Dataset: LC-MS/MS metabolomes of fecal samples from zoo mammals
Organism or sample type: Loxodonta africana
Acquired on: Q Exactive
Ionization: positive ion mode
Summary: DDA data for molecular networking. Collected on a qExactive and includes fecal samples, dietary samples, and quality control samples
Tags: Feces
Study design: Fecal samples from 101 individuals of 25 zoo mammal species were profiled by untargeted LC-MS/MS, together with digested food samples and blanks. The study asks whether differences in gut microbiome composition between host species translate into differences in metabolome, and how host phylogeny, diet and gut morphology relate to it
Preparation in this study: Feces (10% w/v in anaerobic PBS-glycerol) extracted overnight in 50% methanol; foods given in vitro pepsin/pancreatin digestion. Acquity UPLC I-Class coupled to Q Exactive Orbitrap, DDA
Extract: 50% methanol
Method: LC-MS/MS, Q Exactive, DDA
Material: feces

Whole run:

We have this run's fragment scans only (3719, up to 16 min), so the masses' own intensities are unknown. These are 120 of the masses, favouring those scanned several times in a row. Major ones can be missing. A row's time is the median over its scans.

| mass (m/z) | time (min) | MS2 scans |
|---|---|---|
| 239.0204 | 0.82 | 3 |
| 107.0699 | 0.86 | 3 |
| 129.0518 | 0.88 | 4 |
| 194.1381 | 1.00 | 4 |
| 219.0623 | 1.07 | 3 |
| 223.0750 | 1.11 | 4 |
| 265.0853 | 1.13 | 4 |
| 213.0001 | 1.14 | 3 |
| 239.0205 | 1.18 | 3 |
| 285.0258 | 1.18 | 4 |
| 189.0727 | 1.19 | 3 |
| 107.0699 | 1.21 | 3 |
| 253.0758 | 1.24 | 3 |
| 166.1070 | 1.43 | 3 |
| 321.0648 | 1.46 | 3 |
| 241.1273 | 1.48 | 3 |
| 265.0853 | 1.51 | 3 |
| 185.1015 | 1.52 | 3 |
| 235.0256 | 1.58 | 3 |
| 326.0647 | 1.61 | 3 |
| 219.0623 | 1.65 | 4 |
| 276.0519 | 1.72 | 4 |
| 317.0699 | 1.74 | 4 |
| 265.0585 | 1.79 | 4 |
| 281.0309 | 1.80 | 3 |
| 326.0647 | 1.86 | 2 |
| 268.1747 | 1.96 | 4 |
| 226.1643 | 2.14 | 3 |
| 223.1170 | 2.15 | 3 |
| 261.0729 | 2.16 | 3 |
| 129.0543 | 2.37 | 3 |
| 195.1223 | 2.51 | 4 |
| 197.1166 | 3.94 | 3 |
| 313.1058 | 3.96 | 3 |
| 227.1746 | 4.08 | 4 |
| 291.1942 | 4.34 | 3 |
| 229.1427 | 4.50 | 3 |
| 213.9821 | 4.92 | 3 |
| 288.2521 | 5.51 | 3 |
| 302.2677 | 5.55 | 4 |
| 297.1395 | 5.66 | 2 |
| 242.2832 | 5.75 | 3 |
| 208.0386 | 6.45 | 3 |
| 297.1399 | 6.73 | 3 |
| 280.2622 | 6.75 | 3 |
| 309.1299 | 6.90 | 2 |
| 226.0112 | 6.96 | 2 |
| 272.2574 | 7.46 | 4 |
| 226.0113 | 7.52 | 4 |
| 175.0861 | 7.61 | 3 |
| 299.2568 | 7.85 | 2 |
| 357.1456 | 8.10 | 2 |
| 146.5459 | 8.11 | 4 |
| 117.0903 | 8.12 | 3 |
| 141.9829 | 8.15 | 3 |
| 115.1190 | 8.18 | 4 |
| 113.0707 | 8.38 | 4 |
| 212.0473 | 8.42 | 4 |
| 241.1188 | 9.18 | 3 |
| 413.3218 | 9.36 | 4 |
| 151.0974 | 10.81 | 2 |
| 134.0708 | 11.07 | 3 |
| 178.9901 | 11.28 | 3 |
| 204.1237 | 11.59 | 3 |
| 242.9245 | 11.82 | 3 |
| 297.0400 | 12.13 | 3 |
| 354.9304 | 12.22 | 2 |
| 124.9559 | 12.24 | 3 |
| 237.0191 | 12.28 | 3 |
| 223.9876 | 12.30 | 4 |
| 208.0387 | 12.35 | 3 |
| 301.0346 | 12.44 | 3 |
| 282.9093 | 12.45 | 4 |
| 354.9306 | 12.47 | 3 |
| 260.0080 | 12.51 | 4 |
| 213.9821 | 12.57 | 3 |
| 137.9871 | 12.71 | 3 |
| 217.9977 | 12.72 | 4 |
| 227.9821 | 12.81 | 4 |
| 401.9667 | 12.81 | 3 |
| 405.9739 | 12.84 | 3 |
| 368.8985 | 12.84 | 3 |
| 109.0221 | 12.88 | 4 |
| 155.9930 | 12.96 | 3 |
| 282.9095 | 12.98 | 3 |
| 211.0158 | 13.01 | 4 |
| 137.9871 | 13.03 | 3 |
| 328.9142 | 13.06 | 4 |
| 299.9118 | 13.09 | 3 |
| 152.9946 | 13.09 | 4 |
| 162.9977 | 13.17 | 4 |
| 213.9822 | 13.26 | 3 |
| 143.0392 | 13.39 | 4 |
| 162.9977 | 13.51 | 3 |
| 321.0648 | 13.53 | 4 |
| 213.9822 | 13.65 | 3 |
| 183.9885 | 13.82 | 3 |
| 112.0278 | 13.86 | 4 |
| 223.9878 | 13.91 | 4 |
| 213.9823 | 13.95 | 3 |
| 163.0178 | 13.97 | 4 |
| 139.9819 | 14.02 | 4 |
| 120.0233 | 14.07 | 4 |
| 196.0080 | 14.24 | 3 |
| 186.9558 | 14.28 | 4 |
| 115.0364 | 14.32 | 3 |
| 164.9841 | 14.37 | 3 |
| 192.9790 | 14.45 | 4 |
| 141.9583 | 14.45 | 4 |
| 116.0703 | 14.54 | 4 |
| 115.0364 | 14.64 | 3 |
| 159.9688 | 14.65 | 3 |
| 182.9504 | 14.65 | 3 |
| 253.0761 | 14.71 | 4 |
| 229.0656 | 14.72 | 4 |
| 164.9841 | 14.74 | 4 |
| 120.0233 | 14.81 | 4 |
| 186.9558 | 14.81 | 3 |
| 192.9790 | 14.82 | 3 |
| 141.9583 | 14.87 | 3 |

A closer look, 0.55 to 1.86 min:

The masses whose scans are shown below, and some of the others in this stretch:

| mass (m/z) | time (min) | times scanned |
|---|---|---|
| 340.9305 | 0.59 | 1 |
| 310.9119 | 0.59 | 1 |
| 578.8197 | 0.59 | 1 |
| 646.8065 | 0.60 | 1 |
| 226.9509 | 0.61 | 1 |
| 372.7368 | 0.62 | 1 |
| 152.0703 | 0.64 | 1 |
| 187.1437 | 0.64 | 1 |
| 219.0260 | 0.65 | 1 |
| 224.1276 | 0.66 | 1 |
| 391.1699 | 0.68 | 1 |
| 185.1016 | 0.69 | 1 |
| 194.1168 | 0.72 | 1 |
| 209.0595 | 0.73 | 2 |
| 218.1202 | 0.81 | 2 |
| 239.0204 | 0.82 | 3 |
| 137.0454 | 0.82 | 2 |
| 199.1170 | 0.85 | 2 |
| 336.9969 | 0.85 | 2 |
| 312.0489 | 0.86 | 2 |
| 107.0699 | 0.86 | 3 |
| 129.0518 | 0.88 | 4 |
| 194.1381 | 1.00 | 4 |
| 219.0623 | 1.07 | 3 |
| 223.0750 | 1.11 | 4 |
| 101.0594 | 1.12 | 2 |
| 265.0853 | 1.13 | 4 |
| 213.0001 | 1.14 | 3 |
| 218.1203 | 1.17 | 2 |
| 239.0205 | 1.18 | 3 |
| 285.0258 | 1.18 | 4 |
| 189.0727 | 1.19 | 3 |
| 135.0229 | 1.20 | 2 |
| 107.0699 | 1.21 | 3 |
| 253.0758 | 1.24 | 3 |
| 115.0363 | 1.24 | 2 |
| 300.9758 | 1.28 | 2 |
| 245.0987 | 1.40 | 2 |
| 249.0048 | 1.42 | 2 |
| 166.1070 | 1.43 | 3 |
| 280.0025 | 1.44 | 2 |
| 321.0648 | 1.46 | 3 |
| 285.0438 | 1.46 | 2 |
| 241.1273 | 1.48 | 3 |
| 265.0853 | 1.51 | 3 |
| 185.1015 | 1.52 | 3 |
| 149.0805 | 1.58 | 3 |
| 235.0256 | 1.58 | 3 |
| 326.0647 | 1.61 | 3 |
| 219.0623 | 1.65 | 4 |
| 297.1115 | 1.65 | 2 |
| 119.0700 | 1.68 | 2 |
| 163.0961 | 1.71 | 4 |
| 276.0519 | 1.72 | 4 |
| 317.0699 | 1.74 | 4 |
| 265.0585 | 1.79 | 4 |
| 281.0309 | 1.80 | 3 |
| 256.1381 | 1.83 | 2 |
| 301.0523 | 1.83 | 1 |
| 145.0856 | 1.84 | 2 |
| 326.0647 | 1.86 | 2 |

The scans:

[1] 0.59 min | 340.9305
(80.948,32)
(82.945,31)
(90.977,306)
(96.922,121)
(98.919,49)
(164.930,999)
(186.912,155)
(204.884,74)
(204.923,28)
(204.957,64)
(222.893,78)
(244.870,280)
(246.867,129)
Likely inorganic or metal-containing ion. Estimated probability 0.80.

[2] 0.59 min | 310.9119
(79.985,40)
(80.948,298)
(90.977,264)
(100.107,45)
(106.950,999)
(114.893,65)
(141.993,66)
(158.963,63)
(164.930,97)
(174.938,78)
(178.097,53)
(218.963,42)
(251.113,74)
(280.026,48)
Likely inorganic or metal-containing ion. Estimated probability 0.80.

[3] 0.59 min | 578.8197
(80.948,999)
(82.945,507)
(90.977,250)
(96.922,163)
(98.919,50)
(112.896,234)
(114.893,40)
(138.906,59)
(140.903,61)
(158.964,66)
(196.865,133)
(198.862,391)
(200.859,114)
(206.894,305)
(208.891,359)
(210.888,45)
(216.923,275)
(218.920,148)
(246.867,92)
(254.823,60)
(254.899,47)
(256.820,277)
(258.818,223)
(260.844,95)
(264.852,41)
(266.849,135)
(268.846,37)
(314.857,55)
Likely inorganic or metal-containing ion. Estimated probability 0.80.

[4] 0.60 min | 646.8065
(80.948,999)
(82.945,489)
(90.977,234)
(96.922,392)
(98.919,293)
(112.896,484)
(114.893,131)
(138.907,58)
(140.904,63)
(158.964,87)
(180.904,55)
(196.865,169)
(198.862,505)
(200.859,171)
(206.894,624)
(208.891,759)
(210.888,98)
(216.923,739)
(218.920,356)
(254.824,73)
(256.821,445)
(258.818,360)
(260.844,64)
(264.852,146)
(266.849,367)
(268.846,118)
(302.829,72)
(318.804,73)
Likely inorganic or metal-containing ion. Estimated probability 0.80.

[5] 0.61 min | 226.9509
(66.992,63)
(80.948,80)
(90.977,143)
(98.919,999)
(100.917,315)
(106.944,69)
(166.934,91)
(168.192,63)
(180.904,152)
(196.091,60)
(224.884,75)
Likely salt cluster ion. Estimated probability 0.80.

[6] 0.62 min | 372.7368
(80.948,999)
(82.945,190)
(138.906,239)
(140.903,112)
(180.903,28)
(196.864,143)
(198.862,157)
Likely inorganic or metal-containing ion. Estimated probability 0.80.

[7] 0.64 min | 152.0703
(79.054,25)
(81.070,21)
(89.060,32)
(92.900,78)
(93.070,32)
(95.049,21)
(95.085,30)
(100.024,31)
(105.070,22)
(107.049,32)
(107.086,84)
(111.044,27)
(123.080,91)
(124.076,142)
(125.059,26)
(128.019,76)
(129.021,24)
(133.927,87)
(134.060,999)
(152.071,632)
The ion is C8H10NO2+. Estimated probability 1.00.
Peaks:
- 152.071: precursor
- 134.060: C8H8NO+
- 124.076: C7H10NO+

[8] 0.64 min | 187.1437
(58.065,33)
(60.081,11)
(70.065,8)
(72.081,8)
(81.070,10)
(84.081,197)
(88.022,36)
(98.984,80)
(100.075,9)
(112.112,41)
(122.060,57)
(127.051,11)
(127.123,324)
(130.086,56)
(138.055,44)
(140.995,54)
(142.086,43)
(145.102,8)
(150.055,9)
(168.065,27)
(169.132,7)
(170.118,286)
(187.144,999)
Likely formula C9H18N2O2 ([M+H]+, ion C9H19N2O2+). This scan alone may not settle the call. Estimated probability 0.87.
Structure candidates for C9H18N2O2 [M+H]+, most likely first:
- 40% 2-[1-(3-aminopropyl)pyrrolidin-2-yl]acetic acid, NCCCN1CCCC1CC(=O)O
- 60% other
Peaks:
- 187.144: precursor
- 170.118: C9H16NO2+
- 142.086: C7H12NO2+
- 130.086: C6H12NO2+
- 127.123: C7H15N2+
- 112.112: C7H14N+
- 84.081: C5H10N+
- 58.065: C3H8N+

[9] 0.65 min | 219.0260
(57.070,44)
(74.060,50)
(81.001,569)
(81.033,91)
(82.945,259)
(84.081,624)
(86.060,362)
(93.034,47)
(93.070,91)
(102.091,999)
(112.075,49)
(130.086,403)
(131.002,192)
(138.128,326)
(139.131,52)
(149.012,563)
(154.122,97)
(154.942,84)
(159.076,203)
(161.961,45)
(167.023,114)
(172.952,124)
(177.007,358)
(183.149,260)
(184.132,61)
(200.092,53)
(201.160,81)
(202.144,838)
Fragments with one fitting formula: 86.060 C4H8NO+, 81.033 C5H5O+.

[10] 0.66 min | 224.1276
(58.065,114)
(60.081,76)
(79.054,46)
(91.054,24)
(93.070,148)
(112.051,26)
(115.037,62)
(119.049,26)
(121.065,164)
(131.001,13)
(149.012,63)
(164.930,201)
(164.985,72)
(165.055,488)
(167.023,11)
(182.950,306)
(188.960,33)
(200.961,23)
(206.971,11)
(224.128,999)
The ion is C12H18NO3+. This scan alone may not settle the call. Estimated probability 0.96.
Peaks:
- 224.128: precursor
- 165.055: C9H9O3+
- 121.065: C8H9O+
- 119.049: C8H7O+
- 93.070: C7H9+
- 91.054: C7H7+
- 79.054: C6H7+
- 60.081: C3H10N+
- 58.065: C3H8N+

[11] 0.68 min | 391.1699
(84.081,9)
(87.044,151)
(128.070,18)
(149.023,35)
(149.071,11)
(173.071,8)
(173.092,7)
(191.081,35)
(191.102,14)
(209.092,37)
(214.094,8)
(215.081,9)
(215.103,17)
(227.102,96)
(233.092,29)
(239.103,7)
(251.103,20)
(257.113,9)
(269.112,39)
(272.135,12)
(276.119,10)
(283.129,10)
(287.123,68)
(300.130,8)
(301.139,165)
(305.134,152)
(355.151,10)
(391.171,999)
Tentatively O=C(O)CCCOC(CO)C(O)C(O)c1cnc(CC(O)C(O)CO)cn1 or a related isomer (C16H26N2O9, [M+H]+). Estimated probability 0.52.
Peaks:
- 391.171: precursor
- 355.151: C16H23N2O7+
- 305.134: C12H21N2O7+
- 301.139: C13H21N2O6+
- 287.123: C12H19N2O6+
- 283.129: C13H19N2O5+
- 269.112: C12H17N2O5+
- 257.113: C11H17N2O5+
- 239.103: C11H15N2O4+
- 227.102: C10H15N2O4+
- 215.103: C9H15N2O4+
- 215.081: C12H11N2O2+
- 209.092: C10H13N2O3+
- 191.102: C7H15N2O4+
- 191.081: C10H11N2O2+
- 173.092: C7H13N2O3+
- 173.071: C10H9N2O+
- 149.071: C8H9N2O+
- 149.023: C8H5O3+
- 128.070: C6H10NO2+
- 87.044: C4H7O2+
- 84.081: C5H10N+

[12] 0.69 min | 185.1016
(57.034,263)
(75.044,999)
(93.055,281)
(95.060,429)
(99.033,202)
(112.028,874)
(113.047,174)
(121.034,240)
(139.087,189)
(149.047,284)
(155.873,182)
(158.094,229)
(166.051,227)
The ion is C6H17O6+. This ion alone may not settle the call.

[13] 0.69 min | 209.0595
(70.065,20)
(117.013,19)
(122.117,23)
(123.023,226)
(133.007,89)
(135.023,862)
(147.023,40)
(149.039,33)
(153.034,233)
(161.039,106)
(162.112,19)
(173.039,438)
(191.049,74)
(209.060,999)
Reads as calcium adduct ion (CaC8H13N2O2+). This scan alone may not settle the call. Estimated probability 0.69.

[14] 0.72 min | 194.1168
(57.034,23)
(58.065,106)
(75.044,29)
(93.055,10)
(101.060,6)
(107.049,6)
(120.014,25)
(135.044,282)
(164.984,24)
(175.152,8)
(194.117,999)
Tentatively (4-carboxyphenyl)methyl-trimethylazanium, C[N+](C)(C)Cc1ccc(C(=O)O)cc1 or a related isomer (C11H16NO2, [M]+). Estimated probability 0.52.
Structure candidates for C11H16NO2 [M]+, most likely first:
- 48% (4-carboxyphenyl)methyl-trimethylazanium, C[N+](C)(C)Cc1ccc(C(=O)O)cc1
- 6% (3-carboxyphenyl)methyl-trimethylazanium, C[N+](C)(C)Cc1cccc(C(=O)O)c1
- 46% other
Peaks:
- 194.117: precursor
- 135.044: C8H7O2+
- 75.044: C3H7O2+
- 58.065: C3H8N+
- 57.034: C3H5O+

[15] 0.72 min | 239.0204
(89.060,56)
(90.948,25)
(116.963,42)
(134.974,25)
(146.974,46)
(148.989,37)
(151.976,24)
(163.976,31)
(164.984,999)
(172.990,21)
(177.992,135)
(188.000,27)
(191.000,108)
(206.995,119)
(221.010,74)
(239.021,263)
Reads as iron adduct ion (FeC6H15O6+). Estimated probability 0.93.

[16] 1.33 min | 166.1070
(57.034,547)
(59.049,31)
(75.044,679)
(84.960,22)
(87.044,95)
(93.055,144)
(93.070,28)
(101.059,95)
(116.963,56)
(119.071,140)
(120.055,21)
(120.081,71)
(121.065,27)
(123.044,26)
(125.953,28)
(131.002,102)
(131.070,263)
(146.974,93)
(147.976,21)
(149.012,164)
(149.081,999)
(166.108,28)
The ion is C6H16NO4+. Estimated probability 0.99.
Peaks:
- 166.108: precursor
- 149.081: C6H13O4+
- 131.070: C6H11O3+
- 119.071: C5H11O3+
- 101.059: C5H9O2+
- 93.055: C3H9O3+
- 87.044: C4H7O2+
- 75.044: C3H7O2+
- 57.034: C3H5O+

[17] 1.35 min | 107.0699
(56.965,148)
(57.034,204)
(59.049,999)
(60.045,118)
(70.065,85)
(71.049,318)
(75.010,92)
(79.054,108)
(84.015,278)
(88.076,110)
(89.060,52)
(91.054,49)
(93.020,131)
Likely formula C4H10O3 ([M+H]+, ion C4H11O3+). Estimated probability 1.00. Likely class: Organooxygen compounds.
Structure candidates for C4H10O3 [M+H]+, most likely first:
- 44% 1-Deoxy-threitol, CC(O)C(O)CO
- 7% 1,2,4-Butanetriol, OCCC(O)CO
- 3% 2-(hydroxymethyl)propane-1,3-diol, OCC(CO)CO
- 46% other
Peaks:
- 89.060: C4H9O2+
- 71.049: C4H7O+
- 59.049: C3H7O+
- 57.034: C3H5O+

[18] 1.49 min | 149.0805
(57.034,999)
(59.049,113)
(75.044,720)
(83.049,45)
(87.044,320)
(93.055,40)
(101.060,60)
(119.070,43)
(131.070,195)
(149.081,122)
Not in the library, but it fragments like Ethylene glycol diglycidyl ether (C(COCC1CO1)OCC1CO1) offset by -26.0157 = -C2H2. That gives C6H12O4 ([M+H]+). Probably C2H2 fewer; the site is not known. The scaffold is a hypothesis.
Peaks:
- 149.081: precursor
- 131.070: C6H11O3+
- 119.070: C5H11O3+
- 101.060: C5H9O2+
- 93.055: C3H9O3+
- 87.044: C4H7O2+
- 83.049: C5H7O+
- 75.044: C3H7O2+
- 59.049: C3H7O+
- 57.034: C3H5O+

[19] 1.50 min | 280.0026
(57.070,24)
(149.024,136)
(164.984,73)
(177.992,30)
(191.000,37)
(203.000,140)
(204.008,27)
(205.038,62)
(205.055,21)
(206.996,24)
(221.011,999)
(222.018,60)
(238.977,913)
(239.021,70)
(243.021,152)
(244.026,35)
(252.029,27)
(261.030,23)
Tentative formulas, best first: C11H8ClN3O2P+, score 0.11.

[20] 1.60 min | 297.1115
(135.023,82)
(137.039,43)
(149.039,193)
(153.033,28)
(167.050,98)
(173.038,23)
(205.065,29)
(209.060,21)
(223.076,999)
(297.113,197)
Level 4: C18H17O4+.
Peaks:
- 297.113: precursor
- 223.076: C15H11O2+
- 167.050: C12H7O+

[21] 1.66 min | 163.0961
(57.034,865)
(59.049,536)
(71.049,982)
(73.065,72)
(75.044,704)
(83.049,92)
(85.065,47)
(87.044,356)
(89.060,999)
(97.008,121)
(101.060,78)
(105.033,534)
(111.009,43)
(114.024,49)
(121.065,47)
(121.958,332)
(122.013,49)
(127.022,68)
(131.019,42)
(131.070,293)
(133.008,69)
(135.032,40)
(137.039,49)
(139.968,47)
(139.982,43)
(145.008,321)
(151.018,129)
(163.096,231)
Likely formula C7H14O4 ([M+H]+, ion C7H15O4+). Estimated probability 0.81.
Peaks:
- 163.096: precursor
- 131.070: C6H11O3+
- 101.060: C5H9O2+
- 89.060: C4H9O2+
- 87.044: C4H7O2+
- 85.065: C5H9O+
- 83.049: C5H7O+
- 75.044: C3H7O2+
- 73.065: C4H9O+
- 71.049: C4H7O+
- 59.049: C3H7O+
- 57.034: C3H5O+

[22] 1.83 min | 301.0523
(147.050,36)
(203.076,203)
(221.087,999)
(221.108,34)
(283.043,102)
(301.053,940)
Mass differences fit H2O to 283.043, HPO3 to 221.087, H3PO4 to 203.076.

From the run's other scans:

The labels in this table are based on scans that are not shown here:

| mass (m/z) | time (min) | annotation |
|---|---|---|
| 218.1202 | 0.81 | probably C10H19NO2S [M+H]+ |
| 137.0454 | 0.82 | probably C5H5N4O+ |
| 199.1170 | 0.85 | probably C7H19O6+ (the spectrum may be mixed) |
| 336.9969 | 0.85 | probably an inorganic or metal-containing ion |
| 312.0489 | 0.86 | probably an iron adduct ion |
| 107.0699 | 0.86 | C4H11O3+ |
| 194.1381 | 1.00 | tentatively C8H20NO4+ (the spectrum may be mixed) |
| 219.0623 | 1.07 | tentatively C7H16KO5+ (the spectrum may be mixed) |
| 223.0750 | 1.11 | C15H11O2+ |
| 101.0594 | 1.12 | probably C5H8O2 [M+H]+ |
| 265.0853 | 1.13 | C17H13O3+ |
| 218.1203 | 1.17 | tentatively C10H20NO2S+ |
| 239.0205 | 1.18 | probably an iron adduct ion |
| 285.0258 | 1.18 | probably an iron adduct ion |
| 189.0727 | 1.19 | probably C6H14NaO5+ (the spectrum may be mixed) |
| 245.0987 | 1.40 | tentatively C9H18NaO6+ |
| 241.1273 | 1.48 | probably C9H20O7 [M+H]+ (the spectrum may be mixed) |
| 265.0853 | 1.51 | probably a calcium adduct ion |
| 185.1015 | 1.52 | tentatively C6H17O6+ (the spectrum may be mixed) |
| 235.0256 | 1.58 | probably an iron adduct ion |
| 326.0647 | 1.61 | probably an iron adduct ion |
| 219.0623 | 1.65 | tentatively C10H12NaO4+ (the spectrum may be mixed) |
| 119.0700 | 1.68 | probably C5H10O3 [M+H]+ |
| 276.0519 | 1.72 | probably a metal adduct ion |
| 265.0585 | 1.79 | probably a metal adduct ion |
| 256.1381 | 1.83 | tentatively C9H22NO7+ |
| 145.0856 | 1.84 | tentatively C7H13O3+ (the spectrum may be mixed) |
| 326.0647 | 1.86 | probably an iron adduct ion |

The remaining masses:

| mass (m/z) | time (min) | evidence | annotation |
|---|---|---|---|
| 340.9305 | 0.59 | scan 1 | probably an inorganic or metal-containing ion |
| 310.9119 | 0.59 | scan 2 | probably an inorganic or metal-containing ion |
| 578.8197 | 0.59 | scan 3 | probably an inorganic or metal-containing ion |
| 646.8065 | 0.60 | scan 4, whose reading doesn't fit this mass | unlabelled |
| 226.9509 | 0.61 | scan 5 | probably a salt cluster ion |
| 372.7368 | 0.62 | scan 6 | probably an inorganic or metal-containing ion |
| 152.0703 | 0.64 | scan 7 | C8H10NO2+ |
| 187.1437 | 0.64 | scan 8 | probably C9H18N2O2 [M+H]+ |
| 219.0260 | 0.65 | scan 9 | unlabelled |
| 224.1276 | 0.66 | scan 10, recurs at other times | probably C12H18NO3+ (perhaps background, or a peak's tail) |
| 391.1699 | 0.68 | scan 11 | tentatively O=C(O)CCCOC(CO)C(O)C(O)c1cnc(CC(O)C(O)CO)cn1 or an isomer, C16H26N2O9 [M+H]+ |
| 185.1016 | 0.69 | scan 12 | probably C6H17O6+ |
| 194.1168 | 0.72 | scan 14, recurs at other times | tentatively (4-carboxyphenyl)methyl-trimethylazanium or an isomer, C11H16NO2 [M]+, usually a lab contaminant (perhaps background, or a peak's tail) |
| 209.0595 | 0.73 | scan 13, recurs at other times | probably a calcium adduct ion (perhaps background, or a peak's tail) |
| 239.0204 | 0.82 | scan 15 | probably an iron adduct ion |
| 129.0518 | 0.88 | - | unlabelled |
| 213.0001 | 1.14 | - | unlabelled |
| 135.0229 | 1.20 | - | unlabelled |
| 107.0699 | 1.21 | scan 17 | probably C4H10O3 [M+H]+ |
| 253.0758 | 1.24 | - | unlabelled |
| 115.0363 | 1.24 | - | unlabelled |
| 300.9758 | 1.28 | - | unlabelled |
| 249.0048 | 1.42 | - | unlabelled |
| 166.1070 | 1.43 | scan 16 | C6H16NO4+ |
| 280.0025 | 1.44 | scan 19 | unlabelled |
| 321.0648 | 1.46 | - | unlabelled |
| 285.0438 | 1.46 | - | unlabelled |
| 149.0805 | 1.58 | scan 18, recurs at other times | probably C6H12O4 [M+H]+ (perhaps background, or a peak's tail) |
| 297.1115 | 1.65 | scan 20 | C18H17O4+ |
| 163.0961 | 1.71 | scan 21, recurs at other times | probably C7H14O4 [M+H]+ (perhaps background, or a peak's tail) |
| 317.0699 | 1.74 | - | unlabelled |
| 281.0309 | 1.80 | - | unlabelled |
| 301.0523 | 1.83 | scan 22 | unlabelled |